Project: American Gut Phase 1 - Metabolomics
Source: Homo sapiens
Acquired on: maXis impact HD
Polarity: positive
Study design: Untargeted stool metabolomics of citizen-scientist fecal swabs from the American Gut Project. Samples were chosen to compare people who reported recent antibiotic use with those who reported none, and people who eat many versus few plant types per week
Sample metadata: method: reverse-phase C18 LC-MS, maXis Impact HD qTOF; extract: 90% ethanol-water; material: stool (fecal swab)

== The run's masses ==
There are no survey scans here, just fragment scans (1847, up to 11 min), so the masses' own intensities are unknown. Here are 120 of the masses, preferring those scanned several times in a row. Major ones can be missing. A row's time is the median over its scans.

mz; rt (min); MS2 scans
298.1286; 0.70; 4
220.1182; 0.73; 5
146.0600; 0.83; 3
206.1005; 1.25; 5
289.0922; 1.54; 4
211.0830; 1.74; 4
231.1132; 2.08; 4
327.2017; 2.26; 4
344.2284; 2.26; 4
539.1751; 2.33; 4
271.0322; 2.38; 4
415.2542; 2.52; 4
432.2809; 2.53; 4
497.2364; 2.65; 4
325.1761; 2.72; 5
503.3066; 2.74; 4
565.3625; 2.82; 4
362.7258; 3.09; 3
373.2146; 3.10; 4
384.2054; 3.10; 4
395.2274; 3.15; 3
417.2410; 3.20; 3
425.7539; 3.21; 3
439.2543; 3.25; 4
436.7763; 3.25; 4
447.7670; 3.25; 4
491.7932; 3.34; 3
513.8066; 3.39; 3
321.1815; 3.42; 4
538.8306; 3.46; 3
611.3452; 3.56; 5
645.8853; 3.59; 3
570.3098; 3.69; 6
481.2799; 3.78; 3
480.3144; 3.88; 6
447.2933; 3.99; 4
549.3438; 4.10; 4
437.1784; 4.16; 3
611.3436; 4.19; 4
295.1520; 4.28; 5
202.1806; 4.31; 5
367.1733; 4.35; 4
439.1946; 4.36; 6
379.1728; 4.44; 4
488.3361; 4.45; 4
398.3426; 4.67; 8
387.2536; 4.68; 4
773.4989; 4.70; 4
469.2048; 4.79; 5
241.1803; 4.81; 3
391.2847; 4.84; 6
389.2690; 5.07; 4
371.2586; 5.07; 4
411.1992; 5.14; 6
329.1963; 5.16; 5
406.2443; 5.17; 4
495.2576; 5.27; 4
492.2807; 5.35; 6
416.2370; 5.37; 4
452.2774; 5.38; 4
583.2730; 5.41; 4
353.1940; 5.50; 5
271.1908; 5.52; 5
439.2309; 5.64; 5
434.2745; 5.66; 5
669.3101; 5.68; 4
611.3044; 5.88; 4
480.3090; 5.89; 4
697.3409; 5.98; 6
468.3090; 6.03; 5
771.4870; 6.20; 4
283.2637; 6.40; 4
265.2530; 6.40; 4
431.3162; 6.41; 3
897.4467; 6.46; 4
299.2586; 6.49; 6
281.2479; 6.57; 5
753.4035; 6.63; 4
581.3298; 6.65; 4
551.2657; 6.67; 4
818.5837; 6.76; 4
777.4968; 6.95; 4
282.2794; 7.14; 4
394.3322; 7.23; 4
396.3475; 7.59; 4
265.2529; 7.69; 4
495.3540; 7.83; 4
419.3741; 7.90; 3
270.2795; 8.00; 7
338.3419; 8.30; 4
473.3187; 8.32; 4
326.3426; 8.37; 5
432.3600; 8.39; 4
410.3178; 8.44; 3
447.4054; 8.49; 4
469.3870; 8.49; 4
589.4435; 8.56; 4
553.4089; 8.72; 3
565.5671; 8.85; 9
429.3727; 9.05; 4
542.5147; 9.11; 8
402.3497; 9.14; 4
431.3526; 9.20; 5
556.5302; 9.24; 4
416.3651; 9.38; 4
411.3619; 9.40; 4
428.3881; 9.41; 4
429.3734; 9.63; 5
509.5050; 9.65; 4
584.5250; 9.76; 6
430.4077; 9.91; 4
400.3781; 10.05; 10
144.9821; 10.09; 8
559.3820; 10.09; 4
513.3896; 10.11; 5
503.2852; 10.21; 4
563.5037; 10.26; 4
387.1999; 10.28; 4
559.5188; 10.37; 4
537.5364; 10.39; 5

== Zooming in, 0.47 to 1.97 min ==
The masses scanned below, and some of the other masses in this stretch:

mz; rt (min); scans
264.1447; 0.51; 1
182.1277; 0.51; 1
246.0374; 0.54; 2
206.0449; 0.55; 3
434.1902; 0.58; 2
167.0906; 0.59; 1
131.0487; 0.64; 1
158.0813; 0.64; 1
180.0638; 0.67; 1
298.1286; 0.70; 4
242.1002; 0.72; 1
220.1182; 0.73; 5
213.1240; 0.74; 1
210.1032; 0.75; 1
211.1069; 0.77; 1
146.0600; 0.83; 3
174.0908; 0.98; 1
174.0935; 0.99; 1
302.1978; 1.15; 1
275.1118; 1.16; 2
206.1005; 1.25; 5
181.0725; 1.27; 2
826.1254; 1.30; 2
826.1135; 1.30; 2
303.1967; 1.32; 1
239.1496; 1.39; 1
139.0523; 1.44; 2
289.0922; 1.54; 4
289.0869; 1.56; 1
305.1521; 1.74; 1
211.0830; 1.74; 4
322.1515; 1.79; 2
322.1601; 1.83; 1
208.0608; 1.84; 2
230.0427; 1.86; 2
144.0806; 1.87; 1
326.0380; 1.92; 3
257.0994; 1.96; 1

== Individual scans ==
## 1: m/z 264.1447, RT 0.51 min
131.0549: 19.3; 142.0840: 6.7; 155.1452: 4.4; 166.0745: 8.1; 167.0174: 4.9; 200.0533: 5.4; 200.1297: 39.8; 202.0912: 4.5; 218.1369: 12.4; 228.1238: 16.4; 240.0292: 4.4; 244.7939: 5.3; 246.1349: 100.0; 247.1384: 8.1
The ion is C11H22NO6+. A better scan would help confirm this.

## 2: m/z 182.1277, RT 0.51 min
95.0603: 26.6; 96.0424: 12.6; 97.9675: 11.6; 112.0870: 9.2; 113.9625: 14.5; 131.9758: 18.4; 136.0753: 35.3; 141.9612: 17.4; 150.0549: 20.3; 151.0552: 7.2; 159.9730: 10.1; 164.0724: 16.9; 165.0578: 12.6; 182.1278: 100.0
Fragments with one fitting formula: 136.0753 C8H10NO+, 112.0870 C5H10N3+, 95.0603 C5H7N2+. Often a marker: 136.0753 (tyrosine immonium); isomers are possible. No confident formula. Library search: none.

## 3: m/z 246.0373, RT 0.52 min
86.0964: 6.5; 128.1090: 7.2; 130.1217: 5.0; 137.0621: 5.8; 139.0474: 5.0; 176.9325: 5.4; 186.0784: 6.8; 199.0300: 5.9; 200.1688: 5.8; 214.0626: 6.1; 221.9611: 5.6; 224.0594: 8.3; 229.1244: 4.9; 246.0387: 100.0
The ion is C10H9NNaO5+. This ion alone may not settle the call.

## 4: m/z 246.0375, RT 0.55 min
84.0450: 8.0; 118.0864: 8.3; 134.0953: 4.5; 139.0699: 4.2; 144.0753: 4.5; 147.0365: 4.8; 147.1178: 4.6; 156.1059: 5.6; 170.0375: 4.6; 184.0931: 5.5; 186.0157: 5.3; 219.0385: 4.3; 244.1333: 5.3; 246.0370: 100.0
Best ion formula, uncertain: C10H9NNaO5+. This ion alone may not settle the call.

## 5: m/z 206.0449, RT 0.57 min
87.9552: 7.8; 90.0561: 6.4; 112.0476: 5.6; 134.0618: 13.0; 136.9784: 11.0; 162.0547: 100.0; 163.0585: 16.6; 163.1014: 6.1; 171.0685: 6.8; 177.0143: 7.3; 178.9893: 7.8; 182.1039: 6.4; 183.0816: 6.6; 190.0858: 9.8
Best ion formula, uncertain: C10H8NO4+.
Peaks:
- m/z 162.0547 C9H8NO2+ loss of CO2

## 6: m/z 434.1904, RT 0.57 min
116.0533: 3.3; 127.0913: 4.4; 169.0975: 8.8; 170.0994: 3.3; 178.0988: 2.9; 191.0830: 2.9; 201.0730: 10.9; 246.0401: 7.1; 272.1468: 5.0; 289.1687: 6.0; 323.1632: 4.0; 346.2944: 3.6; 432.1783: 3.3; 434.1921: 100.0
Tentatively Brexpiprazole, O=c1ccc2ccc(OCCCCN3CCN(c4cccc5sccc45)CC3)cc2[nH]1 (C25H27N3O2S, [M+H]+).

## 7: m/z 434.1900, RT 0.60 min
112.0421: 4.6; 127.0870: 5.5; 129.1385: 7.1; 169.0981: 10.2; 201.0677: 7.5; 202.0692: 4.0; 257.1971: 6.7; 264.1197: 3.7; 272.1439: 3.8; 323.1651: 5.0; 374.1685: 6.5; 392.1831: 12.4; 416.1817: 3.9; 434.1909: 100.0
Losses from the precursor: C2H4O2 to 374.1685. Fragments with one fitting formula: 129.1385 C7H17N2+, 127.0870 C6H11N2O+. No confident formula. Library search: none.

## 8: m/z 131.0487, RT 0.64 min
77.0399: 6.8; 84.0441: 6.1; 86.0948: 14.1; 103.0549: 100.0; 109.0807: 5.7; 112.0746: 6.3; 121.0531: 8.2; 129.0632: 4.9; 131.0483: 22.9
Losses from the precursor: CO to 103.0549. No confident formula. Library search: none.

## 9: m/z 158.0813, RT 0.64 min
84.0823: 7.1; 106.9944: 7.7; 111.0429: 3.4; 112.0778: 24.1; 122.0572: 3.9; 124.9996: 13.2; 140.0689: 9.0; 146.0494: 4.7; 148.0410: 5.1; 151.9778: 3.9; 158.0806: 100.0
Best ion formula, uncertain: C7H12NO3+.

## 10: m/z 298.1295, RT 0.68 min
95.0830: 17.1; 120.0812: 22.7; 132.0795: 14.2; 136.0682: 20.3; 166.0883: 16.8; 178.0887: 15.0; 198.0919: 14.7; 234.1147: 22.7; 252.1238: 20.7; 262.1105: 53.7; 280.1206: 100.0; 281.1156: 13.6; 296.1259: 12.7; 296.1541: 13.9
The ion is C14H20NO6+. A better scan would help confirm this.

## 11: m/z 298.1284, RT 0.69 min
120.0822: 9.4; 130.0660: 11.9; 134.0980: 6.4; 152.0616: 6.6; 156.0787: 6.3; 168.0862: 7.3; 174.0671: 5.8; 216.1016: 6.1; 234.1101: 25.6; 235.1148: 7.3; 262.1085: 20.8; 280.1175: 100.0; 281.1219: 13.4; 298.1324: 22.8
Best ion formula, uncertain: C14H20NO6+.
Peaks:
- m/z 130.0660 C9H8N+ loss of C5H12O6
- m/z 168.0862 C5H14NO5+ loss of C9H6O
- m/z 216.1016 C13H14NO2+
- m/z 262.1085 C14H16NO4+ loss of 2 H2O
- m/z 280.1175 C14H18NO5+ loss of H2O

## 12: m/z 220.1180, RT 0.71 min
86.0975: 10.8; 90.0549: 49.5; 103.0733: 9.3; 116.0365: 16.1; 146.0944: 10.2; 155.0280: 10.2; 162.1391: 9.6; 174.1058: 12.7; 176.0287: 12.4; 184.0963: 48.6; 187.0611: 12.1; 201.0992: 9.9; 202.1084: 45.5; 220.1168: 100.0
Tentatively pantothenic acid, CC(C)(CO)C(O)C(=O)NCCC(=O)O (C9H17NO5, [M+H]+).
Peaks:
- m/z 86.0975 C5H12N+ loss of C4H6O5
- m/z 90.0549 C3H8NO2+ loss of C6H10O3
- m/z 184.0963 C9H14NO3+ loss of 2 H2O
- m/z 202.1084 C9H16NO4+ loss of H2O
- m/z 220.1168 C9H18NO5+ precursor
Candidates for C9H17NO5 [M+H]+, with the chance of each:
- pantothenic acid, CC(C)(CO)C(O)C(=O)NCCC(=O)O: 58%
- 3-[(2,4-dihydroxy-4-methylpentanoyl)amino]propanoic acid, CC(C)(O)CC(O)C(=O)NCCC(=O)O: 4%
- not listed: 38%

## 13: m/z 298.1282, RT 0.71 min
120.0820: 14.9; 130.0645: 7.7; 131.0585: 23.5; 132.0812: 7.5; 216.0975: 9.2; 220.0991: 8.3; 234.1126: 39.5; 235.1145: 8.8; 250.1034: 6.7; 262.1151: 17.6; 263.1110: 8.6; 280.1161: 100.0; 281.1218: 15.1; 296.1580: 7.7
The ion is C14H20NO6+. A better scan would help confirm this.

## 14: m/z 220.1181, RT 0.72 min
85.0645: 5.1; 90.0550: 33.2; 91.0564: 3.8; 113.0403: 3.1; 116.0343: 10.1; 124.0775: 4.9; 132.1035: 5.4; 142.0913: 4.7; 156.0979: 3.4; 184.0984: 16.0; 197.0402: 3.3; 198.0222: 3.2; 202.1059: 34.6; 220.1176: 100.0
The ion is C9H18NO5+. A better scan would help confirm this.

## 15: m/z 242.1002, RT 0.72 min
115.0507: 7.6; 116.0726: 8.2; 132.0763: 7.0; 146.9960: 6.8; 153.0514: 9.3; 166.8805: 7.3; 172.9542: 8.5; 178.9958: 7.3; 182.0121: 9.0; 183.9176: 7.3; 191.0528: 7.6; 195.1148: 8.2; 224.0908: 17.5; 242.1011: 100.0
Elutes with scan 12, and the two masses fit one molecule, C9H17NO5, as [M+H]+ there and [M+Na]+ here. That would make the ion C9H17NNaO5+.

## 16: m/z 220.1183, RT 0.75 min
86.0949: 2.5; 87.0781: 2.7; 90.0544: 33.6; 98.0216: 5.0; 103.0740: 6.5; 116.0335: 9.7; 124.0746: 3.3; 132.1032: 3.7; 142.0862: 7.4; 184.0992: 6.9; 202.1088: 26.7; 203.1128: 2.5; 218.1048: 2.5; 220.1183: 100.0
[M+H]+ of C9H17NO5, probably pantothenic acid, CC(C)(CO)C(O)C(=O)NCCC(=O)O. Likely class: Organooxygen compounds. A better scan would help confirm this.
Peaks:
- m/z 90.0544 C3H8NO2+ loss of C6H10O3
- m/z 116.0335 C4H6NO3+ (piece *C(=O)NCCC(=O)O)
- m/z 142.0862 C7H12NO2+ loss of C2H6O3
- m/z 220.1183 C9H18NO5+ precursor
Candidates for C9H17NO5 [M+H]+, with the chance of each:
- pantothenic acid, CC(C)(CO)C(O)C(=O)NCCC(=O)O: 86%
- not listed: 14%

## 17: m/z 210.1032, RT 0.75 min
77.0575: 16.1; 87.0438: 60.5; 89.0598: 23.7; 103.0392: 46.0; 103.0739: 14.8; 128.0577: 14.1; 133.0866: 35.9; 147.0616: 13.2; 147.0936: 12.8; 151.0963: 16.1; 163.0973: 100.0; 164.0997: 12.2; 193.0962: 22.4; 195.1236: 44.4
No confident formula. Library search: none.

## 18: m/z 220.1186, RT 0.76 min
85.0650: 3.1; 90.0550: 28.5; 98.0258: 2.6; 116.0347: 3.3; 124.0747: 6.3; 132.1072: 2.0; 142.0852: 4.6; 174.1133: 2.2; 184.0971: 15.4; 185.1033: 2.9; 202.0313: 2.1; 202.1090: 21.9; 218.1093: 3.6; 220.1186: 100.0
[M+H]+ of C9H17NO5, probably pantothenic acid, CC(C)(CO)C(O)C(=O)NCCC(=O)O. Likely class: Organooxygen compounds. A better scan would help confirm this.
Peaks:
- m/z 85.0650 C5H9O+ loss of C4H9NO4
- m/z 90.0550 C3H8NO2+ loss of C6H10O3
- m/z 116.0347 C4H6NO3+ (piece *C(=O)NCCC(=O)O)
- m/z 174.1133 C8H16NO3+ loss of CH2O2
- m/z 184.0971 C9H14NO3+ loss of 2 H2O
- m/z 220.1186 C9H18NO5+ precursor
Candidates for C9H17NO5 [M+H]+, with the chance of each:
- pantothenic acid, CC(C)(CO)C(O)C(=O)NCCC(=O)O: 86%
- not listed: 14%

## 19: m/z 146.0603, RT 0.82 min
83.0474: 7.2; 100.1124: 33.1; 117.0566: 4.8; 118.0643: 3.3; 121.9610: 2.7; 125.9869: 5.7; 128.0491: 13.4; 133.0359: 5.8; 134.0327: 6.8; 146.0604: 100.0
Best ion formula, uncertain: C9H8NO+.

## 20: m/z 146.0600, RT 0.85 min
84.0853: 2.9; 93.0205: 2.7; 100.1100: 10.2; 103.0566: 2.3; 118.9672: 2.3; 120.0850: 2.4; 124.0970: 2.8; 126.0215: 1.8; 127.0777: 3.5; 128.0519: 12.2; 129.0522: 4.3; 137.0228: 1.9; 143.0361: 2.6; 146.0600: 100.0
Best ion formula, uncertain: C9H8NO+.

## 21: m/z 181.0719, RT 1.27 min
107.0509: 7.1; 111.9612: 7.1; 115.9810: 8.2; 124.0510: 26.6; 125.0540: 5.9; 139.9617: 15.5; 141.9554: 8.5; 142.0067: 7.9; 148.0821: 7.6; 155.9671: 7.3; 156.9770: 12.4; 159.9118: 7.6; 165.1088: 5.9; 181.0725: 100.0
The ion is C7H9N4O2+. A better scan would help confirm this.

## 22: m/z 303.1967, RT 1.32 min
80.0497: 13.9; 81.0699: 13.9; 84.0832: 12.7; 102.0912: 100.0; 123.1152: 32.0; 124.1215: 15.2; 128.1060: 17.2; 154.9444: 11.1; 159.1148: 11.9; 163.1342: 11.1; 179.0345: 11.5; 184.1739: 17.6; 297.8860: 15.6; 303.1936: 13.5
Fragments with one fitting formula: 102.0912 C5H12NO+, 81.0699 C6H9+, 80.0497 C5H6N+. No confident formula. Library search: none.

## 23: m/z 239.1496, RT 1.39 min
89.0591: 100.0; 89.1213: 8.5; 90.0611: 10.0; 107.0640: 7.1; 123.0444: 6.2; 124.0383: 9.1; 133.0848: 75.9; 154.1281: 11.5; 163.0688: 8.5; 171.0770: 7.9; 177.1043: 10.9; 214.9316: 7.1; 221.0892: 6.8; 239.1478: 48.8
Tentatively pentaethylene glycol, OCCOCCOCCOCCOCCO (C10H22O6, [M+H]+).
Peaks:
- m/z 89.0591 C4H9O2+ loss of C6H14O4
- m/z 123.0444 C7H7O2+
- m/z 239.1478 C10H23O6+ precursor
Candidates for C10H22O6 [M+H]+, with the chance of each:
- pentaethylene glycol, OCCOCCOCCOCCOCCO: 52%
- not listed: 48%

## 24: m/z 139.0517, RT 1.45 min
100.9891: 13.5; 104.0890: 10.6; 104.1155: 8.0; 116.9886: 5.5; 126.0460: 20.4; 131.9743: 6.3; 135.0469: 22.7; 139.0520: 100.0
The ion is C4H12O3P+. A better scan would help confirm this.

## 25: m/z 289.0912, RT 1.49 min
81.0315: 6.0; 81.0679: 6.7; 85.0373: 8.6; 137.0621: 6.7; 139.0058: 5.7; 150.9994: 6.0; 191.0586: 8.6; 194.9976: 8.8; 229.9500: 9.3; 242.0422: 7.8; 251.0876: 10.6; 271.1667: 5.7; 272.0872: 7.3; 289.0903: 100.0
Best ion formula, uncertain: C11H14N4NaO4+.

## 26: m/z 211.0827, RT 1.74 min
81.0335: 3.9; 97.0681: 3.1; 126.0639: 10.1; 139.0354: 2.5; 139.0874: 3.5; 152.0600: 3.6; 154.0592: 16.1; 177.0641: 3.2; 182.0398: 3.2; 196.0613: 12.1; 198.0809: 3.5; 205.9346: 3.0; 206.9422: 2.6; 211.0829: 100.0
The ion is C8H11N4O3+.

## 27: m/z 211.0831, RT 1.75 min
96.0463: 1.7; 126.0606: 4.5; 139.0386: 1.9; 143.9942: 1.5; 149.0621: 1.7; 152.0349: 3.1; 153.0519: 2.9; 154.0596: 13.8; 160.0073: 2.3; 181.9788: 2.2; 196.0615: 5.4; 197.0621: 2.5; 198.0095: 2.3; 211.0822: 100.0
Best ion formula, uncertain: C8H11N4O3+.

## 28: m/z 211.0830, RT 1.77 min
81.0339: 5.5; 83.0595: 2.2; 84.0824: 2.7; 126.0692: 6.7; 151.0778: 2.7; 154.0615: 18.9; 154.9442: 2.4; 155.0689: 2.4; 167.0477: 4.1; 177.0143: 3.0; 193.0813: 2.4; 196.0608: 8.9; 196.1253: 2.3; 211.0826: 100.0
[M+H]+ of C8H10N4O3; a weak lead is 1,3,7-trimethyluric acid, Cn1c(=O)c2c(nc(O)n2C)n(C)c1=O or something close to it.

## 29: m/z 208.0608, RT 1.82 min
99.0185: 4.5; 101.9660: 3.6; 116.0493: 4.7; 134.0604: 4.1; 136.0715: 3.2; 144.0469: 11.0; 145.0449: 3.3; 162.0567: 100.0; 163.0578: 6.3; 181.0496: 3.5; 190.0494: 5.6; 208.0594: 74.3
The ion is C10H10NO4+. A better scan would help confirm this.

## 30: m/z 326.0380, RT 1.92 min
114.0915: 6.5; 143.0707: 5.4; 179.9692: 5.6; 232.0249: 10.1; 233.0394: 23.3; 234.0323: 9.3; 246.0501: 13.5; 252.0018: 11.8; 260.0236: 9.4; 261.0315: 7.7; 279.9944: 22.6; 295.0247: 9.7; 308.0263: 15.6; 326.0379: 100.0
Best ion formula, uncertain: C11H12N5O3S2+.

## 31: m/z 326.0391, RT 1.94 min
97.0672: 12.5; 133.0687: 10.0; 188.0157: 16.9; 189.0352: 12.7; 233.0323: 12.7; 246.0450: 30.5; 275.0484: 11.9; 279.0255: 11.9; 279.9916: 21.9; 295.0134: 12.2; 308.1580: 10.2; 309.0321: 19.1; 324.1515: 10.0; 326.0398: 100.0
Best ion formula, uncertain: C11H12N5O3S2+. A better scan would help confirm this.

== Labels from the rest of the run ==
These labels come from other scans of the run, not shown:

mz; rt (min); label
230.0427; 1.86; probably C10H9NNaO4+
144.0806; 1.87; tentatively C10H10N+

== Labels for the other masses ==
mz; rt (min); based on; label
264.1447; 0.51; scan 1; probably C11H22NO6+
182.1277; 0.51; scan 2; unassigned
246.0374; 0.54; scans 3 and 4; probably C10H9NNaO5+
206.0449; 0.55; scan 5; tentatively C10H8NO4+
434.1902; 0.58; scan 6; tentatively Brexpiprazole, C25H27N3O2S [M+H]+
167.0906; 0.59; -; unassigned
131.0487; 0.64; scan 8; unassigned
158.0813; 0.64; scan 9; tentatively C7H12NO3+
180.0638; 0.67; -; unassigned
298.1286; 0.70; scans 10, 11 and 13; probably C14H20NO6+
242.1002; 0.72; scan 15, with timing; probably [M+Na]+ of the molecule that gives 220.1182 (likely pantothenic acid)
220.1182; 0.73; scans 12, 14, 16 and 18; likely pantothenic acid, C9H17NO5 [M+H]+
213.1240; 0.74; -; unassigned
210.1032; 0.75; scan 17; unassigned
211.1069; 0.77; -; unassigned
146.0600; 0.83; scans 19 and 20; tentatively C9H8NO+
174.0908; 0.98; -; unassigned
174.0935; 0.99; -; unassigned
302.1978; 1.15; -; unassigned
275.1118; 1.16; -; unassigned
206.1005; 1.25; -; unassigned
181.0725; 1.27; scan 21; probably C7H9N4O2+
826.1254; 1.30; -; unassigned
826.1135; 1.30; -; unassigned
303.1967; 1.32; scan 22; unassigned
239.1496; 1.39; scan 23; tentatively pentaethylene glycol, C10H22O6 [M+H]+, usually a lab contaminant
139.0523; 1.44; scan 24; probably C4H12O3P+
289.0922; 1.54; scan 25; tentatively C11H14N4NaO4+
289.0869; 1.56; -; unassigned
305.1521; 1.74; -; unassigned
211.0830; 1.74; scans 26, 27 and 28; tentatively 1,3,7-trimethyluric acid or an isomer, C8H10N4O3 [M+H]+
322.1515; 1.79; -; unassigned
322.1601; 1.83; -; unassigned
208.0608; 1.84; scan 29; probably C10H10NO4+
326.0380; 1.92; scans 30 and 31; tentatively C11H12N5O3S2+
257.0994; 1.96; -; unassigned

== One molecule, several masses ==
- At 0.73 min, 2 masses probably come from one molecule, likely pantothenic acid (C9H17NO5): 220.1182 [M+H]+ and 242.1002 [M+Na]+.